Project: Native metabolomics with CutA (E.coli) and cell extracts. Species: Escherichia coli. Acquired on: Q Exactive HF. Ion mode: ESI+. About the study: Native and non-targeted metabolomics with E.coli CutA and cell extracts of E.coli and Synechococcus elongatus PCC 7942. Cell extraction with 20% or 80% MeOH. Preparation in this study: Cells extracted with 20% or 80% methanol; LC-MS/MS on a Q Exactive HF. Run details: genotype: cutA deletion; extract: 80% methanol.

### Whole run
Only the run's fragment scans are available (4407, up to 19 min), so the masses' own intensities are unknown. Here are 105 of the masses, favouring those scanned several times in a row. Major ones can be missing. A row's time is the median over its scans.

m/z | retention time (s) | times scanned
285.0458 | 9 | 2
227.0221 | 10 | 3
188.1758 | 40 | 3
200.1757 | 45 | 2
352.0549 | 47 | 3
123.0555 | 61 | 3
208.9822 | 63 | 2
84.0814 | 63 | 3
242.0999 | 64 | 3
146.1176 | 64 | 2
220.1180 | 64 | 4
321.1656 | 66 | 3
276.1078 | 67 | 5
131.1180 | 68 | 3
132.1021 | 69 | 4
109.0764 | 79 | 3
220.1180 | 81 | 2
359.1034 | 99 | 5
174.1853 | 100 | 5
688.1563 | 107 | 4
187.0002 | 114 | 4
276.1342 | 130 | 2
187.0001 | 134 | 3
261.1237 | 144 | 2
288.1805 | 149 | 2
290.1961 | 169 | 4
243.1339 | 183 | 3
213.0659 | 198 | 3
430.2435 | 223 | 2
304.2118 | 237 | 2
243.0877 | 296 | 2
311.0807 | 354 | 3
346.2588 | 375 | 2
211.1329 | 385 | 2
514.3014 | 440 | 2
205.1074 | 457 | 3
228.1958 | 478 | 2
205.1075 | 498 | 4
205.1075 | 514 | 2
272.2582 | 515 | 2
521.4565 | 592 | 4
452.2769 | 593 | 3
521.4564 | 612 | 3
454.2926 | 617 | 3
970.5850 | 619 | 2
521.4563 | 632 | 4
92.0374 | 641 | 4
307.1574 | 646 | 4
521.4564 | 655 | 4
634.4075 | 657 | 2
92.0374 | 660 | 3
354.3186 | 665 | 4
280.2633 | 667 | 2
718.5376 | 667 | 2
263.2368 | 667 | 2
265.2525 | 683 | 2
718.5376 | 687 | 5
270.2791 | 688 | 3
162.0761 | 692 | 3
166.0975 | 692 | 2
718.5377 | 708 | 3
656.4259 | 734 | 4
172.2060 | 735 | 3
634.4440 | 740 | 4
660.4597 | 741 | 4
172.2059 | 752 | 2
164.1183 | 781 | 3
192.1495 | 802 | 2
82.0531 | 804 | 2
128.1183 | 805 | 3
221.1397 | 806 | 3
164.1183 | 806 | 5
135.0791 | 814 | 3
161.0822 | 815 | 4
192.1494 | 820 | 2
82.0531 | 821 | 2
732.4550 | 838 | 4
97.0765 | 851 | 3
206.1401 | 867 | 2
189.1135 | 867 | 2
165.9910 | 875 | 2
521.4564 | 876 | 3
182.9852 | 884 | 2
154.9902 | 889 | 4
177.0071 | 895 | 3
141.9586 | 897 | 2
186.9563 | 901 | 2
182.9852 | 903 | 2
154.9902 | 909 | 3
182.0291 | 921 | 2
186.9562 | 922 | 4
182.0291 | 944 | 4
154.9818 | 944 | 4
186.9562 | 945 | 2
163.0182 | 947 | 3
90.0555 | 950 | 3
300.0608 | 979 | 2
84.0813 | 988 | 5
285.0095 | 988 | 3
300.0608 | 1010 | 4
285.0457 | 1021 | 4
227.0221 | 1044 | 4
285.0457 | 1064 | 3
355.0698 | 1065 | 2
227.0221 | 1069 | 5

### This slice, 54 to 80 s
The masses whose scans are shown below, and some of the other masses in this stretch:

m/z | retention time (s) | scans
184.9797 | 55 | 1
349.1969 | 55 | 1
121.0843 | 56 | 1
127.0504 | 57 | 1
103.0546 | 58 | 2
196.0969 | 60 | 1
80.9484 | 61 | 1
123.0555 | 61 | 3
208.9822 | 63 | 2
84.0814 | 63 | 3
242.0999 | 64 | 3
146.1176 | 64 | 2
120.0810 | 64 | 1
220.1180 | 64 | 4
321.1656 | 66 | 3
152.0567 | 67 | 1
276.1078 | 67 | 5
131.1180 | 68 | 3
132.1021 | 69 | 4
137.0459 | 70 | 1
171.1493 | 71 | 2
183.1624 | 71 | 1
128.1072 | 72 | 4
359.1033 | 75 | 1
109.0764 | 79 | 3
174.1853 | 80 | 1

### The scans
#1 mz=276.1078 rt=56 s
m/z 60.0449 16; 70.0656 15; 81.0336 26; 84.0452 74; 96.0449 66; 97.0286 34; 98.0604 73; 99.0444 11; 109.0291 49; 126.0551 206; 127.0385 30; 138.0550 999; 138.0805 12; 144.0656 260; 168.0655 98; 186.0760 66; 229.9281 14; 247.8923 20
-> Composition C11H18NO7+; not identified further. Class: Organooxygen compounds.
Assigned peaks:
186.0760: C8H12NO4+ (loss of C3H6O3)
168.0655: C8H10NO3+ (loss of C3H8O4)
144.0656: C6H10NO3+ (loss of C5H8O4)
138.0550: C7H8NO2+ (loss of C4H10O5)
126.0551: C6H8NO2+ (loss of C5H10O5)
109.0291: C6H5O2+ (loss of C5H13NO5)
98.0604: C5H8NO+ (loss of C6H10O6)
96.0449: C5H6NO+ (loss of C6H12O6)
84.0452: C4H6NO+ (loss of C7H12O6)

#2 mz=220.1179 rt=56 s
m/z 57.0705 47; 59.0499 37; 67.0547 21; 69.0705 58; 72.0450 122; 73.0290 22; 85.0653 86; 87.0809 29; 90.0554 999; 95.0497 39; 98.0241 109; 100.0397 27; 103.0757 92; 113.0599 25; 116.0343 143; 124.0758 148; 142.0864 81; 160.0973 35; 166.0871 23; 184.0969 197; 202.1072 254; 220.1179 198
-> C9H17NO5, seen as [M+H]+. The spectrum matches pantothenic acid, CC(C)(CO)C(O)C(=O)NCCC(=O)O (MSI level 2).
Assigned peaks:
220.1179: C9H18NO5+ precursor
202.1072: C9H16NO4+ (loss of H2O)
184.0969: C9H14NO3+ (loss of 2 H2O)
166.0871: C9H12NO2+ (loss of 3 H2O)
160.0973: C7H14NO3+ (*CNC(=O)C(O)C(C)(C)CO)
142.0864: C7H12NO2+ (loss of C2H6O3)
124.0758: C7H10NO+
116.0343: C4H6NO3+ (*C(=O)NCCC(=O)O)
113.0599: C6H9O2+ (loss of C3H9NO3)
103.0757: C5H11O2+ (*C(O)C(C)(C)CO)
100.0397: C4H6NO2+ (loss of C5H12O3)
98.0241: C4H4NO2+
95.0497: C6H7O+
90.0554: C3H8NO2+ (loss of C6H10O3)
87.0809: C5H11O+ (loss of C4H7NO4)
85.0653: C5H9O+ (loss of C4H9NO4)
73.0290: C3H5O2+ (loss of C6H13NO3)
72.0450: C3H6NO+ (loss of C6H12O4)
69.0705: C5H9+ (loss of C4H9NO5)
67.0547: C5H7+ (loss of C4H11NO5)
59.0499: C3H7O+ (loss of C6H11NO4)
57.0705: C4H9+ (loss of C5H9NO5)

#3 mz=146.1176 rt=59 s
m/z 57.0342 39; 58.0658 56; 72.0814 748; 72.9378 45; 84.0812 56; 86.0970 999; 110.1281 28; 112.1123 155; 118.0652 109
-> Composition C7H16NO2+; not identified further. Class: Carboxylic acids and derivatives.
Assigned peaks:
86.0970: C5H12N+ (loss of C2H4O2)
84.0812: C5H10N+ (loss of C2H6O2)
72.0814: C4H10N+ (loss of C3H6O2)
58.0658: C3H8N+ (loss of C4H8O2)

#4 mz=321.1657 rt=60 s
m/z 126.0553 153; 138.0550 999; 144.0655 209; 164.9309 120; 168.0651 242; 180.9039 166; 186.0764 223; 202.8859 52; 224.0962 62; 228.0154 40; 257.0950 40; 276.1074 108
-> Composition C13H25N2O7+; not identified further. Class: Organooxygen compounds.
Assigned peaks:
186.0764: C8H12NO4+ (loss of C5H13NO3)
168.0651: C8H10NO3+
144.0655: C6H10NO3+ (loss of C7H15NO4)
138.0550: C7H8NO2+
126.0553: C6H8NO2+ (loss of C7H17NO5)

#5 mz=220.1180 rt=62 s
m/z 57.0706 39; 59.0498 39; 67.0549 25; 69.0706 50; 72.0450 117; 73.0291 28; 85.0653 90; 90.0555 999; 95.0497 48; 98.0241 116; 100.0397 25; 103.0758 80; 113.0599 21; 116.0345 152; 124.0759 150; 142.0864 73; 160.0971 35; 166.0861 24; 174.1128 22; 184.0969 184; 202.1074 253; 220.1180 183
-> Level 2: pantothenic acid | C9H17NO5 | [M+H]+ | C(O)(C(=O)NCCC(=O)O)C(C)(C)CO A positional isomer or stereoisomer could give the same spectrum.
Assigned peaks:
220.1180: C9H18NO5+ precursor
202.1074: C9H16NO4+ (loss of H2O)
184.0969: C9H14NO3+ (loss of 2 H2O)
174.1128: C8H16NO3+ (loss of CH2O2)
166.0861: C9H12NO2+ (loss of 3 H2O)
160.0971: C7H14NO3+ (*CNC(=O)C(O)C(C)(C)CO)
142.0864: C7H12NO2+ (loss of C2H6O3)
124.0759: C7H10NO+
116.0345: C4H6NO3+ (*C(=O)NCCC(=O)O)
113.0599: C6H9O2+ (loss of C3H9NO3)
103.0758: C5H11O2+ (*C(O)C(C)(C)CO)
100.0397: C4H6NO2+ (loss of C5H12O3)
98.0241: C4H4NO2+
95.0497: C6H7O+
90.0555: C3H8NO2+ (loss of C6H10O3)
85.0653: C5H9O+ (loss of C4H9NO4)
73.0291: C3H5O2+ (loss of C6H13NO3)
72.0450: C3H6NO+ (loss of C6H12O4)
69.0706: C5H9+ (loss of C4H9NO5)
67.0549: C5H7+ (loss of C4H11NO5)
59.0498: C3H7O+ (loss of C6H11NO4)
57.0706: C4H9+ (loss of C5H9NO5)

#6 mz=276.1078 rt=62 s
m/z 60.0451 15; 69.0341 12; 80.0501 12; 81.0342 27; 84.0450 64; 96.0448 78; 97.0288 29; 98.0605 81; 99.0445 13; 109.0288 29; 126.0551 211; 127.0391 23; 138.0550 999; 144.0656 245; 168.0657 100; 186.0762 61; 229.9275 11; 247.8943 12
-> Composition C11H18NO7+; not identified further. Class: Organooxygen compounds.
Assigned peaks:
186.0762: C8H12NO4+ (loss of C3H6O3)
168.0657: C8H10NO3+ (loss of C3H8O4)
144.0656: C6H10NO3+ (loss of C5H8O4)
138.0550: C7H8NO2+ (loss of C4H10O5)
126.0551: C6H8NO2+ (loss of C5H10O5)
98.0605: C5H8NO+ (loss of C6H10O6)
96.0448: C5H6NO+ (loss of C6H12O6)
84.0450: C4H6NO+ (loss of C7H12O6)

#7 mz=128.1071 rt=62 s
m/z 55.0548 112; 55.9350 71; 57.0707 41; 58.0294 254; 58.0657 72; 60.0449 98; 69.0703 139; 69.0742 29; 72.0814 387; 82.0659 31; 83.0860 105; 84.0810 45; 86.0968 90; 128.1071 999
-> Composition C7H14NO+; not identified further.
Assigned peaks:
128.1071: C7H14NO+ precursor
86.0968: C5H12N+ (loss of C2H2O)
84.0810: C5H10N+ (loss of C2H4O)
83.0860: C6H11+ (loss of CH3NO)
82.0659: C5H8N+ (loss of C2H6O)
72.0814: C4H10N+ (loss of C3H4O)
69.0703: C5H9+ (loss of C2H5NO)
60.0449: C2H6NO+ (loss of C5H8)
58.0657: C3H8N+ (loss of C4H6O)
58.0294: C2H4NO+ (loss of C5H10)
57.0707: C4H9+ (loss of C3H5NO)
55.0548: C4H7+ (loss of C3H7NO)

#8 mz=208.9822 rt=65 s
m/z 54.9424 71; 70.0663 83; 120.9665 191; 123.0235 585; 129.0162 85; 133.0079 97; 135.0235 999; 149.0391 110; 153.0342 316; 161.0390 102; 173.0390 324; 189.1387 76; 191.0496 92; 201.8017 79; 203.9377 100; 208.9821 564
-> Composition C3H7NaO7P+; not identified further. Another ion of the same compound would help confirm this. Much of the strong signal is not assigned to this ion.

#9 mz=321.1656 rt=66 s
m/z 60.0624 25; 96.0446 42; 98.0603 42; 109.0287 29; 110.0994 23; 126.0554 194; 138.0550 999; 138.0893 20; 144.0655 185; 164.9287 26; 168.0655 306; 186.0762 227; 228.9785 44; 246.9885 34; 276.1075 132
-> Composition C13H25N2O7+; not identified further. Class: Organooxygen compounds.
Assigned peaks:
276.1075: C11H18NO7+ (loss of C2H7N)
186.0762: C8H12NO4+ (loss of C5H13NO3)
168.0655: C8H10NO3+
144.0655: C6H10NO3+ (loss of C7H15NO4)
138.0550: C7H8NO2+
126.0554: C6H8NO2+ (loss of C7H17NO5)
98.0603: C5H8NO+
96.0446: C5H6NO+

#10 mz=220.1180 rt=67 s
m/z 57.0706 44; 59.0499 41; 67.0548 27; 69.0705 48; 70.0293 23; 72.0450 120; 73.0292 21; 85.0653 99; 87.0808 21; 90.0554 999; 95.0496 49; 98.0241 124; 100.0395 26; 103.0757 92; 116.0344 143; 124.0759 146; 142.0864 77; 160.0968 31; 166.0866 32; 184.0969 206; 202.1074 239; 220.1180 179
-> Neutral formula C9H17NO5 ([M+H]+); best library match pantothenic acid, SMILES C(CNC(=O)C(O)C(C)(C)CO)C(=O)O.
Assigned peaks:
220.1180: C9H18NO5+ precursor
202.1074: C9H16NO4+ (loss of H2O)
184.0969: C9H14NO3+ (loss of 2 H2O)
166.0866: C9H12NO2+ (loss of 3 H2O)
160.0968: C7H14NO3+ (*CNC(=O)C(O)C(C)(C)CO)
142.0864: C7H12NO2+ (loss of C2H6O3)
124.0759: C7H10NO+
116.0344: C4H6NO3+ (*C(=O)NCCC(=O)O)
103.0757: C5H11O2+ (*C(O)C(C)(C)CO)
100.0395: C4H6NO2+ (loss of C5H12O3)
98.0241: C4H4NO2+
95.0496: C6H7O+
90.0554: C3H8NO2+ (loss of C6H10O3)
87.0808: C5H11O+ (loss of C4H7NO4)
85.0653: C5H9O+ (loss of C4H9NO4)
73.0292: C3H5O2+ (loss of C6H13NO3)
72.0450: C3H6NO+ (loss of C6H12O4)
70.0293: C3H4NO+ (loss of C6H14O4)
69.0705: C5H9+ (loss of C4H9NO5)
67.0548: C5H7+ (loss of C4H11NO5)
59.0499: C3H7O+ (loss of C6H11NO4)
57.0706: C4H9+ (loss of C5H9NO5)

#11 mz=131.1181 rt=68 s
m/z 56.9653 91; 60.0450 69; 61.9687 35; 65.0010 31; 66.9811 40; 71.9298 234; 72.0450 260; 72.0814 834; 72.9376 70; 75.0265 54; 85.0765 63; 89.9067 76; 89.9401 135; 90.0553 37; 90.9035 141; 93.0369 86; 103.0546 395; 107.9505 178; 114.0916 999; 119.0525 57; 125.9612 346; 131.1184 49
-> [M+H]+ of C6H14N2O; best candidate, uncertain: N-acetylputrescine, CC(=O)NCCCCN. Class: Carboximidic acids and derivatives.
Assigned peaks:
131.1184: C6H15N2O+ precursor
114.0916: C6H12NO+ (loss of NH3)
85.0765: C4H9N2+ (loss of C2H6O)
72.0814: C4H10N+ (loss of C2H5NO)
72.0450: C3H6NO+ (loss of C3H9N)
60.0450: C2H6NO+ (loss of C4H9N)
Structure candidates for C6H14N2O [M+H]+, most likely first:
N-acetylputrescine, CC(=O)NCCCCN 0.56
not listed 0.44

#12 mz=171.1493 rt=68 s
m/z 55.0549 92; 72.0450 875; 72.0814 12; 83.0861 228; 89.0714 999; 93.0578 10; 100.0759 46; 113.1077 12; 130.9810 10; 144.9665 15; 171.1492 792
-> C9H19N2O+; most likely C9H18N2O as [M+H]+. No structure assigned.
Assigned peaks:
171.1492: C9H19N2O+ precursor
100.0759: C5H10NO+ (loss of C4H9N)
89.0714: C3H9N2O+ (loss of C6H10)
83.0861: C6H11+ (loss of C3H8N2O)
72.0450: C3H6NO+ (loss of C6H13N)
55.0549: C4H7+ (loss of C5H12N2O)
Structure candidates for C9H18N2O [M+H]+, most likely first:
3-Cyclohexyl-1,1-dimethylurea, CN(C)C(=O)NC1CCCCC1 0.28
not listed 0.72

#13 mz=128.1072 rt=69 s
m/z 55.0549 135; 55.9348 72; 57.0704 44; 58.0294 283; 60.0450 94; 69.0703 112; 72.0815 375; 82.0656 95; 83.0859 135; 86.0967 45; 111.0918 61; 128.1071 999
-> Composition C7H14NO+; not identified further.
Assigned peaks:
128.1071: C7H14NO+ precursor
86.0967: C5H12N+ (loss of C2H2O)
83.0859: C6H11+ (loss of CH3NO)
82.0656: C5H8N+ (loss of C2H6O)
72.0815: C4H10N+ (loss of C3H4O)
69.0703: C5H9+ (loss of C2H5NO)
60.0450: C2H6NO+ (loss of C5H8)
58.0294: C2H4NO+ (loss of C5H10)
57.0704: C4H9+ (loss of C3H5NO)
55.0549: C4H7+ (loss of C3H7NO)

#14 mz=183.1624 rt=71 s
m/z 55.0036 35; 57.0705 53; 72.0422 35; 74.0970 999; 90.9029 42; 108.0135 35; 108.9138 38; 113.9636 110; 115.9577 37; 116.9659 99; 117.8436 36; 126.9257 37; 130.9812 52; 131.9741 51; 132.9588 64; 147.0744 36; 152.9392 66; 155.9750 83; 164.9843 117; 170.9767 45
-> Low-mass fragments fit 74.0970 C4H12N+. No formula scored well. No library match.

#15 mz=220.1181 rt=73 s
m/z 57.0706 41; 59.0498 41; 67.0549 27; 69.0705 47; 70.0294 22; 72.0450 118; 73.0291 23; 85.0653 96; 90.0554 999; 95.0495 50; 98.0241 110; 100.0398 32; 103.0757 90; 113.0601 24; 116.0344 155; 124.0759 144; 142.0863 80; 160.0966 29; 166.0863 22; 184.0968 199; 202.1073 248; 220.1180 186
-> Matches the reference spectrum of pantothenic acid. Formula C9H17NO5, ion [M+H]+, structure CC(C)(CO)C(O)C(=O)NCCC(=O)O. Isomers are not excluded.
Assigned peaks:
220.1180: C9H18NO5+ precursor
202.1073: C9H16NO4+ (loss of H2O)
184.0968: C9H14NO3+ (loss of 2 H2O)
166.0863: C9H12NO2+ (loss of 3 H2O)
160.0966: C7H14NO3+ (*CNC(=O)C(O)C(C)(C)CO)
142.0863: C7H12NO2+ (loss of C2H6O3)
124.0759: C7H10NO+
116.0344: C4H6NO3+ (*C(=O)NCCC(=O)O)
113.0601: C6H9O2+ (loss of C3H9NO3)
103.0757: C5H11O2+ (*C(O)C(C)(C)CO)
100.0398: C4H6NO2+ (loss of C5H12O3)
98.0241: C4H4NO2+
95.0495: C6H7O+
90.0554: C3H8NO2+ (loss of C6H10O3)
85.0653: C5H9O+ (loss of C4H9NO4)
73.0291: C3H5O2+ (loss of C6H13NO3)
72.0450: C3H6NO+ (loss of C6H12O4)
70.0294: C3H4NO+ (loss of C6H14O4)
69.0705: C5H9+ (loss of C4H9NO5)
67.0549: C5H7+ (loss of C4H11NO5)
59.0498: C3H7O+ (loss of C6H11NO4)
57.0706: C4H9+ (loss of C5H9NO5)

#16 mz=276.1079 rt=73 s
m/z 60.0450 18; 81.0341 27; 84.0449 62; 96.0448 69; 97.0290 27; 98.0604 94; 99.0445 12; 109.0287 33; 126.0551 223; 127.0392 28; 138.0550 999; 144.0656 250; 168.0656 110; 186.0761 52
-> Composition C11H18NO7+; not identified further. Class: Organooxygen compounds.
Assigned peaks:
186.0761: C8H12NO4+ (loss of C3H6O3)
168.0656: C8H10NO3+ (loss of C3H8O4)
144.0656: C6H10NO3+ (loss of C5H8O4)
138.0550: C7H8NO2+ (loss of C4H10O5)
126.0551: C6H8NO2+ (loss of C5H10O5)
98.0604: C5H8NO+ (loss of C6H10O6)
96.0448: C5H6NO+ (loss of C6H12O6)
84.0449: C4H6NO+ (loss of C7H12O6)

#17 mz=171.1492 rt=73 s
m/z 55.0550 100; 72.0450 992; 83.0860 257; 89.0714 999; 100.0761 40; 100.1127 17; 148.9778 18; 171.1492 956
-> C9H19N2O+; most likely C9H18N2O as [M+H]+. No structure assigned.
Assigned peaks:
171.1492: C9H19N2O+ precursor
100.0761: C5H10NO+ (loss of C4H9N)
89.0714: C3H9N2O+ (loss of C6H10)
83.0860: C6H11+ (loss of C3H8N2O)
72.0450: C3H6NO+ (loss of C6H13N)
55.0550: C4H7+ (loss of C5H12N2O)
Structure candidates for C9H18N2O [M+H]+, most likely first:
3-Cyclohexyl-1,1-dimethylurea, CN(C)C(=O)NC1CCCCC1 0.28
not listed 0.72

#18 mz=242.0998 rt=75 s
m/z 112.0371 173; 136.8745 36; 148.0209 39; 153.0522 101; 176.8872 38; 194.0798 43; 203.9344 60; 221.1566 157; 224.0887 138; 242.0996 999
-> This mass peaks at the same time as that of scan 2, and together they fit one molecule, C9H17NO5, as [M+H]+ there and [M+Na]+ here. That would make the ion C9H17NNaO5+.

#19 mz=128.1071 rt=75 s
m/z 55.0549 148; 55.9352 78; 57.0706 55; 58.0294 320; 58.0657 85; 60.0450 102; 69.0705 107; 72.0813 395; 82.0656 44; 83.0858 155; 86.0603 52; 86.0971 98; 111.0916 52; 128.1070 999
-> Composition C7H14NO+; not identified further.
Assigned peaks:
128.1070: C7H14NO+ precursor
86.0971: C5H12N+ (loss of C2H2O)
86.0603: C4H8NO+ (loss of C3H6)
83.0858: C6H11+ (loss of CH3NO)
82.0656: C5H8N+ (loss of C2H6O)
72.0813: C4H10N+ (loss of C3H4O)
69.0705: C5H9+ (loss of C2H5NO)
60.0450: C2H6NO+ (loss of C5H8)
58.0657: C3H8N+ (loss of C4H6O)
58.0294: C2H4NO+ (loss of C5H10)
57.0706: C4H9+ (loss of C3H5NO)
55.0549: C4H7+ (loss of C3H7NO)

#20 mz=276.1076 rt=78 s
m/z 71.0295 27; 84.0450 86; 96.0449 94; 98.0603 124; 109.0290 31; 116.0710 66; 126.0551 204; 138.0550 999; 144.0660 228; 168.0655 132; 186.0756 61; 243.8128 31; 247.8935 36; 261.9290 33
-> Composition C11H18NO7+; not identified further. Class: Organooxygen compounds.
Assigned peaks:
186.0756: C8H12NO4+ (loss of C3H6O3)
168.0655: C8H10NO3+ (loss of C3H8O4)
144.0660: C6H10NO3+ (loss of C5H8O4)
138.0550: C7H8NO2+ (loss of C4H10O5)
126.0551: C6H8NO2+ (loss of C5H10O5)
116.0710: C5H10NO2+ (loss of C6H8O5)
98.0603: C5H8NO+ (loss of C6H10O6)
96.0449: C5H6NO+ (loss of C6H12O6)
84.0450: C4H6NO+ (loss of C7H12O6)

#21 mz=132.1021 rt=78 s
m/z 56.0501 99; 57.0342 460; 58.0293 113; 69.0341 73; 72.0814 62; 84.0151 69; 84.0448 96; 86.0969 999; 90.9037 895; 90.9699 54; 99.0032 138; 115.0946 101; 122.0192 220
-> C6H14NO2+; most likely C6H13NO2 as [M+H]+. No structure assigned. Class: Carboxylic acids and derivatives.
Assigned peaks:
86.0969: C5H12N+ (loss of CH2O2)
84.0448: C4H6NO+
72.0814: C4H10N+ (loss of C2H4O2)
69.0341: C4H5O+
58.0293: C2H4NO+ (loss of C4H10O)
57.0342: C3H5O+ (loss of C3H9NO)
56.0501: C3H6N+ (loss of C3H8O2)
Structure candidates for C6H13NO2 [M+H]+, most likely first:
Leucine, CC(C)CC(N)C(=O)O 0.21
Isoleucine, CCC(C)C(N)C(=O)O 0.08
not listed 0.71

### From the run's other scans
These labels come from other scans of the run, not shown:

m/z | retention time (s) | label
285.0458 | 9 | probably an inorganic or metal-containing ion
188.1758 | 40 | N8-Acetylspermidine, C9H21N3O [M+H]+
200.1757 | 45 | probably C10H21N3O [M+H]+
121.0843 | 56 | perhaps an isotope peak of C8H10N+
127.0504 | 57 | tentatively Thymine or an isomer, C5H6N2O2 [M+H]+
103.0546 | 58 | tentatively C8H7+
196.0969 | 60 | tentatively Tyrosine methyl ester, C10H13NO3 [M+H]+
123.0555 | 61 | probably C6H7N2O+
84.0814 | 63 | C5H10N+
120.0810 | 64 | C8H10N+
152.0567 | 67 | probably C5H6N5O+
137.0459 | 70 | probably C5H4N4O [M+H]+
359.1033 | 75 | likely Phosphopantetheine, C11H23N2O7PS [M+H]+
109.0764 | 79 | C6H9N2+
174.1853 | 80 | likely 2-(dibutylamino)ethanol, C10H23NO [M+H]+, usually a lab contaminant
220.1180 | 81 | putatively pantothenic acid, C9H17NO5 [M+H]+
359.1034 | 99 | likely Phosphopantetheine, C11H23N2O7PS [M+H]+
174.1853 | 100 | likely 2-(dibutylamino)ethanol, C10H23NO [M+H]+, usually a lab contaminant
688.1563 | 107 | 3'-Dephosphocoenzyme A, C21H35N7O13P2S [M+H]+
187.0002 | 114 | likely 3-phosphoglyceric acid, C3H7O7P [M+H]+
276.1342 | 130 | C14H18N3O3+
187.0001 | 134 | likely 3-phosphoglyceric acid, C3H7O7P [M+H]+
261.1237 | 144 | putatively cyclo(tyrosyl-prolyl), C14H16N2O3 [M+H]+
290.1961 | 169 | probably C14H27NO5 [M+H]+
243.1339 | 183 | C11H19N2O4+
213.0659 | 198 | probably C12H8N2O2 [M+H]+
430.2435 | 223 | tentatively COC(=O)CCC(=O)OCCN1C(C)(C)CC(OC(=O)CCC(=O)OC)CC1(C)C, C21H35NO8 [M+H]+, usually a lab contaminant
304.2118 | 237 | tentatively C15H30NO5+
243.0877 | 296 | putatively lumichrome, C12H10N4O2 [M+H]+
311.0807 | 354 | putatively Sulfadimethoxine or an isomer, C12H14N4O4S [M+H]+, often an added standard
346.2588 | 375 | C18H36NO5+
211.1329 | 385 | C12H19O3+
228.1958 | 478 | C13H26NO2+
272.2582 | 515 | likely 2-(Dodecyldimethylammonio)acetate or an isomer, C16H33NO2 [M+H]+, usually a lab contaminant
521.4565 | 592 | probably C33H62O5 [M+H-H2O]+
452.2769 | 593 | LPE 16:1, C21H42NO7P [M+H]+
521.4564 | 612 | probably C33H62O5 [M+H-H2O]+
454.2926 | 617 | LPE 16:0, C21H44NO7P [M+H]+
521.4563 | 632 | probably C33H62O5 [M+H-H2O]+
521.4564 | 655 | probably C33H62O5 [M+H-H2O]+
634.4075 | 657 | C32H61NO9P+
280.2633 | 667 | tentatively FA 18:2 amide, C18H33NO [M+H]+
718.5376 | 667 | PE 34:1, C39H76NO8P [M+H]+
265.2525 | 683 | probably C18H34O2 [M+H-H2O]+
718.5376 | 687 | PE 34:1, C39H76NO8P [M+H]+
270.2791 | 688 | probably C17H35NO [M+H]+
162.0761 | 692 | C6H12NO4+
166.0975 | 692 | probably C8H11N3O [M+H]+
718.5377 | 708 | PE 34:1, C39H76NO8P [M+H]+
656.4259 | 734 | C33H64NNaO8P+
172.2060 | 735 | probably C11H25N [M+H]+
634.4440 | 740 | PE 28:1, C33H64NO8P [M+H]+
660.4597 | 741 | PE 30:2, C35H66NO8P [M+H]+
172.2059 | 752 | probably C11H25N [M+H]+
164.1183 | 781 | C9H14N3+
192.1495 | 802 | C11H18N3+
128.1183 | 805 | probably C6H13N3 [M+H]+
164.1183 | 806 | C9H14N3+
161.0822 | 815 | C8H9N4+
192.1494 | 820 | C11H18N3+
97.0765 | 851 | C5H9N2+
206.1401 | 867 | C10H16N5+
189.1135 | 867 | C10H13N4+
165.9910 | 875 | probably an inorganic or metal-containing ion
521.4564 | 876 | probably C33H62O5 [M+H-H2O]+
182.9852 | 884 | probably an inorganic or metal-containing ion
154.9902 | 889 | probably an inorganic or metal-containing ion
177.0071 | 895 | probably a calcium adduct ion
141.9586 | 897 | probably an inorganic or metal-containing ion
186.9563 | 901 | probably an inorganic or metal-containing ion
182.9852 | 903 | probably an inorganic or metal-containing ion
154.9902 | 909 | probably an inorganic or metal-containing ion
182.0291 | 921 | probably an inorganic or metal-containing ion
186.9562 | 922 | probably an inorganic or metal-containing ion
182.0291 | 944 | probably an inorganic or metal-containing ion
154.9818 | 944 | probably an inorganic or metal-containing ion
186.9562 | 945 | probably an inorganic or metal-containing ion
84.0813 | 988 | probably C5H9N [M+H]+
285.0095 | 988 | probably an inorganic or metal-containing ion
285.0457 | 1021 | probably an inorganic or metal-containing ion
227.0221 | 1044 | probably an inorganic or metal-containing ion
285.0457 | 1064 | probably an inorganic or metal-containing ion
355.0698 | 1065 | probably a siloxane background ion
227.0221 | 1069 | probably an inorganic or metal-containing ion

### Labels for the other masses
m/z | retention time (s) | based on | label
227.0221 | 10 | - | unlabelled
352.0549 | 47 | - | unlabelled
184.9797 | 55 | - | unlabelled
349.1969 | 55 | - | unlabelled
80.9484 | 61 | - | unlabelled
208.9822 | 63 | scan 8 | probably C3H7NaO7P+ (the spectrum may be mixed)
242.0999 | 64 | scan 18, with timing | probably [M+Na]+ of the molecule that gives 220.1180 (putatively pantothenic acid)
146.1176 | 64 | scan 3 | C7H16NO2+
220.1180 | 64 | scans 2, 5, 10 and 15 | putatively pantothenic acid, C9H17NO5 [M+H]+
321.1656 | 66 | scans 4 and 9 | C13H25N2O7+
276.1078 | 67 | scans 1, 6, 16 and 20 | C11H18NO7+
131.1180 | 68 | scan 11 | tentatively N-acetylputrescine, C6H14N2O [M+H]+
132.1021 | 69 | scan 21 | probably C6H13NO2 [M+H]+
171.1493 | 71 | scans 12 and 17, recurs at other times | probably C9H18N2O [M+H]+ (perhaps background, or a peak's tail)
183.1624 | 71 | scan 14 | unlabelled
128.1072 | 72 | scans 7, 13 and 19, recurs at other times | C7H14NO+ (perhaps background, or a peak's tail)
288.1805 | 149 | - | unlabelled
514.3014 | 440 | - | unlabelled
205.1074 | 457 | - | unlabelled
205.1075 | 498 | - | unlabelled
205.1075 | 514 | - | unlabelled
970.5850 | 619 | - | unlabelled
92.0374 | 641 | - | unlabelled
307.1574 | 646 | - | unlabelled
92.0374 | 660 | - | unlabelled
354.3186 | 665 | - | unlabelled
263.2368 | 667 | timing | probably [M+H-NH3]+ of the molecule that gives 280.2633 (tentatively FA 18:2 amide)
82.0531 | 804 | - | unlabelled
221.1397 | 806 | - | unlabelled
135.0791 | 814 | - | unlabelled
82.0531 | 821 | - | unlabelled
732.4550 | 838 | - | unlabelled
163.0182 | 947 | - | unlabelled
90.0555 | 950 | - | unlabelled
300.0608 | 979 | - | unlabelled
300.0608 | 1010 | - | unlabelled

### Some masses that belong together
- At 64 s, 2 masses probably come from one molecule, putatively pantothenic acid (C9H17NO5): 220.1180 [M+H]+ and 242.0999 [M+Na]+.
- At 667 s, 2 masses probably come from one molecule, tentatively FA 18:2 amide (C18H33NO): 280.2633 [M+H]+ and 263.2368 [M+H-NH3]+.